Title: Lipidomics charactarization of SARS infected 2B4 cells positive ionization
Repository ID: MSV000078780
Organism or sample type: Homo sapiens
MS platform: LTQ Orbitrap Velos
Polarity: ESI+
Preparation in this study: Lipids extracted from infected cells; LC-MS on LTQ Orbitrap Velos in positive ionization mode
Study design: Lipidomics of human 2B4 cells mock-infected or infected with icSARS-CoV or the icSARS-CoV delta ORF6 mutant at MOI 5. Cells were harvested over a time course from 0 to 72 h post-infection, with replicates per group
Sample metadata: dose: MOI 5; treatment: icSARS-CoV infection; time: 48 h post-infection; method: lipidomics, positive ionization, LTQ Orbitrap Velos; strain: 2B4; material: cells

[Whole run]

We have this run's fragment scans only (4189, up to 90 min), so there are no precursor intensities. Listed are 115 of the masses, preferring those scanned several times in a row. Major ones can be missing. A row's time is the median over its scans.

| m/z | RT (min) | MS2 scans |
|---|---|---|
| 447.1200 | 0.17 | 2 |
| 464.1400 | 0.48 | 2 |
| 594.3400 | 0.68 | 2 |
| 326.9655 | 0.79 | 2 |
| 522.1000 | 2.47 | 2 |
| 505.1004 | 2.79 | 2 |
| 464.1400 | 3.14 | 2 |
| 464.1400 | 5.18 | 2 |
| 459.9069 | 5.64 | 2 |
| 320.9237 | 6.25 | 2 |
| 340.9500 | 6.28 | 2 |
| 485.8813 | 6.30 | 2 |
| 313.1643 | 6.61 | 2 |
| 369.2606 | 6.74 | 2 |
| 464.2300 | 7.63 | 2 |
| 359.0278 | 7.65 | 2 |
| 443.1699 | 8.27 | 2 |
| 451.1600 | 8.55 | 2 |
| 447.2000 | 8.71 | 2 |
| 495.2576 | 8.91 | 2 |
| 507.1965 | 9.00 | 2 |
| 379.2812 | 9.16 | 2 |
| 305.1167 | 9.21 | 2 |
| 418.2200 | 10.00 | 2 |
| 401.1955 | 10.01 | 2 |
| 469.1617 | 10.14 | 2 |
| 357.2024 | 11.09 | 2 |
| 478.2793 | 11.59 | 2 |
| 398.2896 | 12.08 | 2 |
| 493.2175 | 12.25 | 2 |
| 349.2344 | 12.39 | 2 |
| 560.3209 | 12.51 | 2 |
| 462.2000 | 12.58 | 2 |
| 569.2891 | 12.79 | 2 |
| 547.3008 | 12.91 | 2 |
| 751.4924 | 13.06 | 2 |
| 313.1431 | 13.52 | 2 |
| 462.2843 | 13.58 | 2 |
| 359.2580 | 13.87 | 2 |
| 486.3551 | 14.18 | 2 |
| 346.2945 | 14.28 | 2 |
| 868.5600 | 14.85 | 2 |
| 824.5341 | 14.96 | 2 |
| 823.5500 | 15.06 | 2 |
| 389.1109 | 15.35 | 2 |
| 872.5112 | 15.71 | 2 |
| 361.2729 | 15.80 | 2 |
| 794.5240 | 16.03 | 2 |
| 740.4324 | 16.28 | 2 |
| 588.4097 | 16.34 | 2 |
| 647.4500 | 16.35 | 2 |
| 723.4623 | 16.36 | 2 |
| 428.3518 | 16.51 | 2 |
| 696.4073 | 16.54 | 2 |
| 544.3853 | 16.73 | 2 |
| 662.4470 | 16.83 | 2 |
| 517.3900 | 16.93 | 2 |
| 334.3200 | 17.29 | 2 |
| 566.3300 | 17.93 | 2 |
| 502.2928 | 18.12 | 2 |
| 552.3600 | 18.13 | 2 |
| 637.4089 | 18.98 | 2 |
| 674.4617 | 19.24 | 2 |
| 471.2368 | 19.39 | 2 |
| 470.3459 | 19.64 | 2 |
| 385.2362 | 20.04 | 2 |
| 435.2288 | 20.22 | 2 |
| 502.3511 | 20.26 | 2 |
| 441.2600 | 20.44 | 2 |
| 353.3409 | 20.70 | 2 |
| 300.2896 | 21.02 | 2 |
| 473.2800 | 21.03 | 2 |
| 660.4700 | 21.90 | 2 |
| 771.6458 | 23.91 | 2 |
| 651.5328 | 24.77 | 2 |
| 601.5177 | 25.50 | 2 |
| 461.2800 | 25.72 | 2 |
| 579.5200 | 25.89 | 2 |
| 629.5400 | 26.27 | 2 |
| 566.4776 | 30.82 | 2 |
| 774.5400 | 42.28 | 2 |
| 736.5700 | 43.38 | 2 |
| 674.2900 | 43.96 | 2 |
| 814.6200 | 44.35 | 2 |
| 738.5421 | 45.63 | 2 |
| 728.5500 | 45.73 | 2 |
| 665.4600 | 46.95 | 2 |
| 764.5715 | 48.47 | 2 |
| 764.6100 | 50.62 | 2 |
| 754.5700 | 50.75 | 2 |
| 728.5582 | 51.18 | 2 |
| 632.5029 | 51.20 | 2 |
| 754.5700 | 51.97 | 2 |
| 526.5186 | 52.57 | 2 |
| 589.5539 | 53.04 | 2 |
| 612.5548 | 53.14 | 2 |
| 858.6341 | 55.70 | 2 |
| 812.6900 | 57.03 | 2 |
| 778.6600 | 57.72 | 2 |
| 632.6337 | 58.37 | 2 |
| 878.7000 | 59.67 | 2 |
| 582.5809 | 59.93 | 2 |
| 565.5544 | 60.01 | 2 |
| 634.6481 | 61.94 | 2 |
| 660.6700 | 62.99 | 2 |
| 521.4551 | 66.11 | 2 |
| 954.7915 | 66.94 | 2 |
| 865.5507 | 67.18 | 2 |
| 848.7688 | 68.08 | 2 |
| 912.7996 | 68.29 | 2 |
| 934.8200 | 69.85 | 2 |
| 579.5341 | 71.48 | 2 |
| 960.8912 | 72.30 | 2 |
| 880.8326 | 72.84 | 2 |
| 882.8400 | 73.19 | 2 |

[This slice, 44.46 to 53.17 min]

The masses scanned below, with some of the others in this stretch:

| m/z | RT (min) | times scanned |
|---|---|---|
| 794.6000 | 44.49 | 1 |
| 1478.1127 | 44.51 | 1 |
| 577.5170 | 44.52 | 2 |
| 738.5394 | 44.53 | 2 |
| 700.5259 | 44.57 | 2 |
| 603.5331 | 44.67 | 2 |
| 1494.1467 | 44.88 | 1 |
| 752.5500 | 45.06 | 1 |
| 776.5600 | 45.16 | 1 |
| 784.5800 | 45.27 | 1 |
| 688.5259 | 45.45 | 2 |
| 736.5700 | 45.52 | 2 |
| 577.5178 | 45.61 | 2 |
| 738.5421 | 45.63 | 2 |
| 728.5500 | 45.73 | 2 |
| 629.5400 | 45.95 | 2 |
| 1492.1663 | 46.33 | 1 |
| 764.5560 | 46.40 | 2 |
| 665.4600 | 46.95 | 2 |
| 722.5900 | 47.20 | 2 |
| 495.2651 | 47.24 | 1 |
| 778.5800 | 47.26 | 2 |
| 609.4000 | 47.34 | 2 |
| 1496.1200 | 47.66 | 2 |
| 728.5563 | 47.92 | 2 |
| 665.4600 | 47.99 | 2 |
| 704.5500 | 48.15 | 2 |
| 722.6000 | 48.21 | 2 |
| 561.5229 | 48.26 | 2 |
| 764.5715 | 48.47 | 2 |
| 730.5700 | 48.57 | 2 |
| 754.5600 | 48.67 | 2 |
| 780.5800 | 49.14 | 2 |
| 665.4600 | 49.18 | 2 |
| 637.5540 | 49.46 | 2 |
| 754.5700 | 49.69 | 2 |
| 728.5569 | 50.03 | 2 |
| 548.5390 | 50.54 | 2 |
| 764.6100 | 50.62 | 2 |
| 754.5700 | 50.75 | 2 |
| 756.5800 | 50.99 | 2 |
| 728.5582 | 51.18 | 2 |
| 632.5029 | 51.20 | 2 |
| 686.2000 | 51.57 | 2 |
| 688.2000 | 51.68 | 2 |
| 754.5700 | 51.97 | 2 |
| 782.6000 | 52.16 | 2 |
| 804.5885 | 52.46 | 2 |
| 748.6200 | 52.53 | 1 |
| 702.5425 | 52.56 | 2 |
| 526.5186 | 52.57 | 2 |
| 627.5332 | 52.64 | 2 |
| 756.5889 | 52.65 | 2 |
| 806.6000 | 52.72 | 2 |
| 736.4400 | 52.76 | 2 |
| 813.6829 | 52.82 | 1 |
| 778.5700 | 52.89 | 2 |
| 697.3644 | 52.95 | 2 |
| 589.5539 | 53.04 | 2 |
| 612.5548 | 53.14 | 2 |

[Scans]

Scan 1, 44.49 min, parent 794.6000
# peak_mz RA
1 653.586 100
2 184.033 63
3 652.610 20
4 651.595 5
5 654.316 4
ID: Ion formula probably C46H85NO7P+. Estimated probability 0.54.
Annotated peaks: 653.586 C44H77O3+

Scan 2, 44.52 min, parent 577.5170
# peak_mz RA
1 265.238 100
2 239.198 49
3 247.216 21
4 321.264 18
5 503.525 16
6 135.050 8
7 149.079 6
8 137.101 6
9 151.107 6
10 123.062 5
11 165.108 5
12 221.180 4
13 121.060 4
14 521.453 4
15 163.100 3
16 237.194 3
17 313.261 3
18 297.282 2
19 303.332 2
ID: Ion formula C37H69O4+; adduct and structure open. This scan alone may not settle the call. Much of the strong signal is not assigned to this ion.

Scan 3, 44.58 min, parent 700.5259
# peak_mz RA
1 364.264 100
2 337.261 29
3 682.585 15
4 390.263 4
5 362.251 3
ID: Ion formula probably C39H75NO7P+. Estimated probability 0.69.
Annotated peaks: 364.264 C25H34NO+; 337.261 C20H35NO3+•

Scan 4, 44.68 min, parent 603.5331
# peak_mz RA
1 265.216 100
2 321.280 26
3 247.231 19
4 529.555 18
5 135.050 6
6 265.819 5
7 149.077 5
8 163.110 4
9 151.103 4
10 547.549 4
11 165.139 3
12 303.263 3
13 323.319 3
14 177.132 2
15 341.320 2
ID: Ion formula probably C39H71O4+. Estimated probability 0.66.
Annotated peaks: 321.280 C21H37O2+; 265.216 C17H29O2+

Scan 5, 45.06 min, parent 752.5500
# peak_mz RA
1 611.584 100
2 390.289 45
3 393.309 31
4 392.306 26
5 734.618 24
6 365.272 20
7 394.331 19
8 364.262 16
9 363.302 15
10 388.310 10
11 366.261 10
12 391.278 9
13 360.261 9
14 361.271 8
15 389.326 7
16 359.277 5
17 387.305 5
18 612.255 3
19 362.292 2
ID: Ion formula probably C43H77NO7P+. The selected precursor is its M+2 isotope peak.

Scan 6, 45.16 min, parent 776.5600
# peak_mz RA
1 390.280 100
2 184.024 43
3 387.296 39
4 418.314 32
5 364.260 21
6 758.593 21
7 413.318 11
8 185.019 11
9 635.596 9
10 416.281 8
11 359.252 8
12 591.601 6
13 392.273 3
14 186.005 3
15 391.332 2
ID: Ion formula probably C45H79NO7P+. This scan alone may not settle the call.

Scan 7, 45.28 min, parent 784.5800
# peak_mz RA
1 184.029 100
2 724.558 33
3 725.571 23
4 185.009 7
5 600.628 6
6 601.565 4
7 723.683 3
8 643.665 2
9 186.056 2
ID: Ion formula probably C44H83NO8P+. This scan alone may not settle the call. Estimated probability 0.52.
Annotated peaks: 725.571 C42H80NO6P+•; 184.029 C8H9O3P+•

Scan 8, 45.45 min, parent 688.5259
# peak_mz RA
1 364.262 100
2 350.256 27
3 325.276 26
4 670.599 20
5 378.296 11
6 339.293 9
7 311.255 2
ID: C38H75NO7P+; most likely C38H74NO7P as [M+H]+. No structure assigned. This scan alone may not settle the call. Estimated probability 0.93.
Annotated peaks: 325.276 C23H35N+•

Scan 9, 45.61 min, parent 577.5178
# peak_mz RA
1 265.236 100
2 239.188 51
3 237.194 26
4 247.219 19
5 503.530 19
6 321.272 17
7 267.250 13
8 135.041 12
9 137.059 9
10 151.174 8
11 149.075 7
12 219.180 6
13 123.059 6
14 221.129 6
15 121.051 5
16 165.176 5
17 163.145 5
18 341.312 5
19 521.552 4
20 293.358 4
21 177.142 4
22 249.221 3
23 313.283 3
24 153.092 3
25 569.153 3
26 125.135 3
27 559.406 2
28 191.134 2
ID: Ion formula probably C37H69O4+. This scan alone may not settle the call. Much of the strong signal is not assigned to this ion.

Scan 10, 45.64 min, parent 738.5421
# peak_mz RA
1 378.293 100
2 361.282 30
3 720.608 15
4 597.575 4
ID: Ion formula probably C42H77NO7P+. This scan alone may not settle the call. Estimated probability 0.70.

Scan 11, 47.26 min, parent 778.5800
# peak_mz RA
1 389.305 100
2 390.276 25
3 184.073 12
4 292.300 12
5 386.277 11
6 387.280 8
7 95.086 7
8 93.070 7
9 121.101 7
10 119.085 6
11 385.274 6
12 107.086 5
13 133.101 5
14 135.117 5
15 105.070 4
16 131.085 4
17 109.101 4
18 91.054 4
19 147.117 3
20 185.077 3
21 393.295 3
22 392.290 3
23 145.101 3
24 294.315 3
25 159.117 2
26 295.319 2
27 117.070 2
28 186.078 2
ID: Low-mass fragments fit 121.101 C9H13+, 119.085 C9H11+, 107.086 C8H11+, 95.086 C7H11+, 93.070 C7H9+.

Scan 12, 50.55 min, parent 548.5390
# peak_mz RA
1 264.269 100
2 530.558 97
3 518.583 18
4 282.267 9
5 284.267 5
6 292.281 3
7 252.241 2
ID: Lipid: Cer 18:1;O2/18:0 (C36H71NO3, [M+H-H2O]+). Double-bond positions are not determined.
Annotated peaks: 264.269 C18H34N+

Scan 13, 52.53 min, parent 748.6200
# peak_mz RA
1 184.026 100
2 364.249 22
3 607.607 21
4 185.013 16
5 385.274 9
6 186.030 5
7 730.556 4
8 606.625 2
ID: Ion formula C42H87NO7P+; adduct and structure open. This scan alone may not settle the call. Much of the strong signal is not assigned to this ion.

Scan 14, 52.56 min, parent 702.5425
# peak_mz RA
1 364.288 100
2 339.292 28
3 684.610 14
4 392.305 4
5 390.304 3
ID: Ion formula probably C39H77NO7P+. This scan alone may not settle the call. Estimated probability 0.77.
Annotated peaks: 339.292 C24H37N+•

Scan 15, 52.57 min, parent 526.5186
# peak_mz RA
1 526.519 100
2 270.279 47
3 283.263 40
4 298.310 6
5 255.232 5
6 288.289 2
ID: Ion formula C33H68NO3+; adduct and structure open. Estimated probability 0.99.
Annotated peaks: 526.519 precursor; 298.310 C19H40NO+; 288.289 C17H38NO2+; 283.263 C18H35O2+; 270.279 C17H36NO+; 255.232 C16H31O2+

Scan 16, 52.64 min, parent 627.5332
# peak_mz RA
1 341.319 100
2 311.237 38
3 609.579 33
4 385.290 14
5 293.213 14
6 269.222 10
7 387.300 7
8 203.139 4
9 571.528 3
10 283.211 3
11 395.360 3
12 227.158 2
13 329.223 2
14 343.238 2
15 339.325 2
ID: C41H71O4+; most likely C41H72O5 as [M+H-H2O]+. No structure assigned. Estimated probability 0.88. Likely class: Glycerolipids. This scan alone may not settle the call.
Annotated peaks: 341.319 C25H41+; 311.237 C22H31O+

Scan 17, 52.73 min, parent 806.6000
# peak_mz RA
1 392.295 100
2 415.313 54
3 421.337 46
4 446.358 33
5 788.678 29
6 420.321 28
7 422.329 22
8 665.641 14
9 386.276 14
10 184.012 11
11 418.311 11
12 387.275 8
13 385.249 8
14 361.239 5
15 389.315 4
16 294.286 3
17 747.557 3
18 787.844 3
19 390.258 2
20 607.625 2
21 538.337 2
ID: Ion formula probably C47H85NO7P+. This scan alone may not settle the call. Estimated probability 0.72.
Annotated peaks: 420.321 C22H47NO4P+; 418.311 C29H40NO+; 392.295 C27H38NO+; 385.249 C21H38O4P+; 361.239 C22H33O4+

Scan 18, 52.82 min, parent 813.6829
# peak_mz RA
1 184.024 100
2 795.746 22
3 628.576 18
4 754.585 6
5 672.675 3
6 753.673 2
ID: Ion formula probably C47H94N2O6P+.

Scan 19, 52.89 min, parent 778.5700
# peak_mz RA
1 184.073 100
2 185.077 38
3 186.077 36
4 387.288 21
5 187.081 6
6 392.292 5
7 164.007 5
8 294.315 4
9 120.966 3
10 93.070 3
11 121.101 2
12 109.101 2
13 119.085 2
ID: Ion formula probably C45H81NO7P+. Estimated probability 0.89. Likely class: Glycerophospholipids. This scan alone may not settle the call.
Annotated peaks: 392.292 C20H43NO4P+; 387.288 C25H39O3+; 294.315 C20H40N+; 184.073 C5H15NO4P+

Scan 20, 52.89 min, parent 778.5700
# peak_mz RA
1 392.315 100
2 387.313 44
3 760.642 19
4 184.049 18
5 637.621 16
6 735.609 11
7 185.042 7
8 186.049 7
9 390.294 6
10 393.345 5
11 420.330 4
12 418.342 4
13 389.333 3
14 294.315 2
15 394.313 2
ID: Ion formula probably C45H81NO7P+. This scan alone may not settle the call. Estimated probability 0.76.
Annotated peaks: 392.315 C24H42NO3+; 387.313 C25H41NO2+•

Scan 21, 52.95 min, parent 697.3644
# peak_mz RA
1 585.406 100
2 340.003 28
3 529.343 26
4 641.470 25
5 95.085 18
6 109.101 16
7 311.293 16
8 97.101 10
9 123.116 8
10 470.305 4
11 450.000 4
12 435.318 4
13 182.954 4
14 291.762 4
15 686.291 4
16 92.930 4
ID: Low-mass fragments fit 123.116 C9H15+, 109.101 C8H13+, 97.101 C7H13+, 95.085 C7H11+.

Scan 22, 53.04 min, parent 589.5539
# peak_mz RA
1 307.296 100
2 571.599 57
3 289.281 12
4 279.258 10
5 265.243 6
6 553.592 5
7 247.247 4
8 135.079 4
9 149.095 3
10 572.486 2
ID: Ion formula C39H73O3+; adduct and structure open. This scan alone may not settle the call. Much of the strong signal is not assigned to this ion.

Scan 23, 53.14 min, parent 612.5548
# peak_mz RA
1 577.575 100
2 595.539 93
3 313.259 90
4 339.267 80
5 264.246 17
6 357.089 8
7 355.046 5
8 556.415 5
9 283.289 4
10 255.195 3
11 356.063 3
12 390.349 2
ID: Ion formula C37H74NO5+; adduct and structure open. This scan alone may not settle the call. Much of the strong signal is not assigned to this ion.

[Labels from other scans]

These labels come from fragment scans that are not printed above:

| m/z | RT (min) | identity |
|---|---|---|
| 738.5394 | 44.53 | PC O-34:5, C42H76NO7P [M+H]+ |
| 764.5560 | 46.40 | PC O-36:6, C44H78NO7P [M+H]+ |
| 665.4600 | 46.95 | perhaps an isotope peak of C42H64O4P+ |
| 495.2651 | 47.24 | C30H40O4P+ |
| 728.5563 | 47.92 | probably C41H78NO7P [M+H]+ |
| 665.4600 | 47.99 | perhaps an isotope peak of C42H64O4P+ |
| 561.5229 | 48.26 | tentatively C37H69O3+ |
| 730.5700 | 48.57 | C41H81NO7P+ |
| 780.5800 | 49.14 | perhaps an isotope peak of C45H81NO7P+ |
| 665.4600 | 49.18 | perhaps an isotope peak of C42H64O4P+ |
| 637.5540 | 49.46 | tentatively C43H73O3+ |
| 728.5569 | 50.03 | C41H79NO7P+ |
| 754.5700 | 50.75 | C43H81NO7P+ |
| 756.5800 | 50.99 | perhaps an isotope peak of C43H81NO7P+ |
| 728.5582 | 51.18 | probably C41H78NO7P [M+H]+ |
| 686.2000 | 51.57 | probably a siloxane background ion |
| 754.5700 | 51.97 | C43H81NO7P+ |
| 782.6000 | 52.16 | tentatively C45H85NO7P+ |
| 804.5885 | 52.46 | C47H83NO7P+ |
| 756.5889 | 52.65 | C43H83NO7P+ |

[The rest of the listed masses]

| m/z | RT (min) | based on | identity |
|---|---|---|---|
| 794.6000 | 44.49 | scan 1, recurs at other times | tentatively C46H85NO7P+ (perhaps background, or a peak's tail) |
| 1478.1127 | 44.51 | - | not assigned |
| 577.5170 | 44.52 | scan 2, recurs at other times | probably C37H69O4+ (the spectrum may be mixed) (perhaps background, or a peak's tail) |
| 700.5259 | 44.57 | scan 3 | tentatively C39H75NO7P+ |
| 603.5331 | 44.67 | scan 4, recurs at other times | tentatively C39H71O4+ (perhaps background, or a peak's tail) |
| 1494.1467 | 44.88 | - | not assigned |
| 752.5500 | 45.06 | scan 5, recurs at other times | perhaps an isotope peak of C43H77NO7P+ (perhaps background, or a peak's tail) |
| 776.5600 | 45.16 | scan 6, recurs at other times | tentatively C45H79NO7P+ (perhaps background, or a peak's tail) |
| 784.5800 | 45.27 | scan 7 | tentatively C44H83NO8P+ |
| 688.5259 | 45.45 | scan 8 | probably C38H74NO7P [M+H]+ |
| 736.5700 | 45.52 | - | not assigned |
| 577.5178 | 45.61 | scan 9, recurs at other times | tentatively C37H69O4+ (the spectrum may be mixed) (perhaps background, or a peak's tail) |
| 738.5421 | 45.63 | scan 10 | tentatively C42H77NO7P+ |
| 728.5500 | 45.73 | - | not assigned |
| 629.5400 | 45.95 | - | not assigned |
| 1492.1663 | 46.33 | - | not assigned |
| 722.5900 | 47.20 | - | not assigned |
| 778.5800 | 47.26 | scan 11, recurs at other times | not assigned (perhaps background, or a peak's tail) |
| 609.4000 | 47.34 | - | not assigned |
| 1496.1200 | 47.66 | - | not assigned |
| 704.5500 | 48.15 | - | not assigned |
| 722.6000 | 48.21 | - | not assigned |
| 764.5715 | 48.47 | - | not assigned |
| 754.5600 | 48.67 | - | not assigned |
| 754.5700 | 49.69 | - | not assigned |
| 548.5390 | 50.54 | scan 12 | Cer 18:1;O2/18:0, C36H71NO3 [M+H-H2O]+ |
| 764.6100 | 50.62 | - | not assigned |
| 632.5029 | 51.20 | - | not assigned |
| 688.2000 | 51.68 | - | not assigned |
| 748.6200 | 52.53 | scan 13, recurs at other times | probably C42H87NO7P+ (the spectrum may be mixed) (perhaps background, or a peak's tail) |
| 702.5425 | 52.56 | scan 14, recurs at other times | tentatively C39H77NO7P+ (perhaps background, or a peak's tail) |
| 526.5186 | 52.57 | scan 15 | C33H68NO3+ |
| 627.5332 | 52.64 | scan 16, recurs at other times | probably C41H72O5 [M+H-H2O]+ (perhaps background, or a peak's tail) |
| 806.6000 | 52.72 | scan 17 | tentatively C47H85NO7P+ |
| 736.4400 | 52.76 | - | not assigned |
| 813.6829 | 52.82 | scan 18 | tentatively C47H94N2O6P+ |
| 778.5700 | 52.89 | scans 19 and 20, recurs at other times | tentatively C45H81NO7P+ (perhaps background, or a peak's tail) |
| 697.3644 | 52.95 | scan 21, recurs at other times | not assigned (perhaps background, or a peak's tail) |
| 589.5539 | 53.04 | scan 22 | probably C39H73O3+ (the spectrum may be mixed) |
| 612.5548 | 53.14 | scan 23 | probably C37H74NO5+ (the spectrum may be mixed) |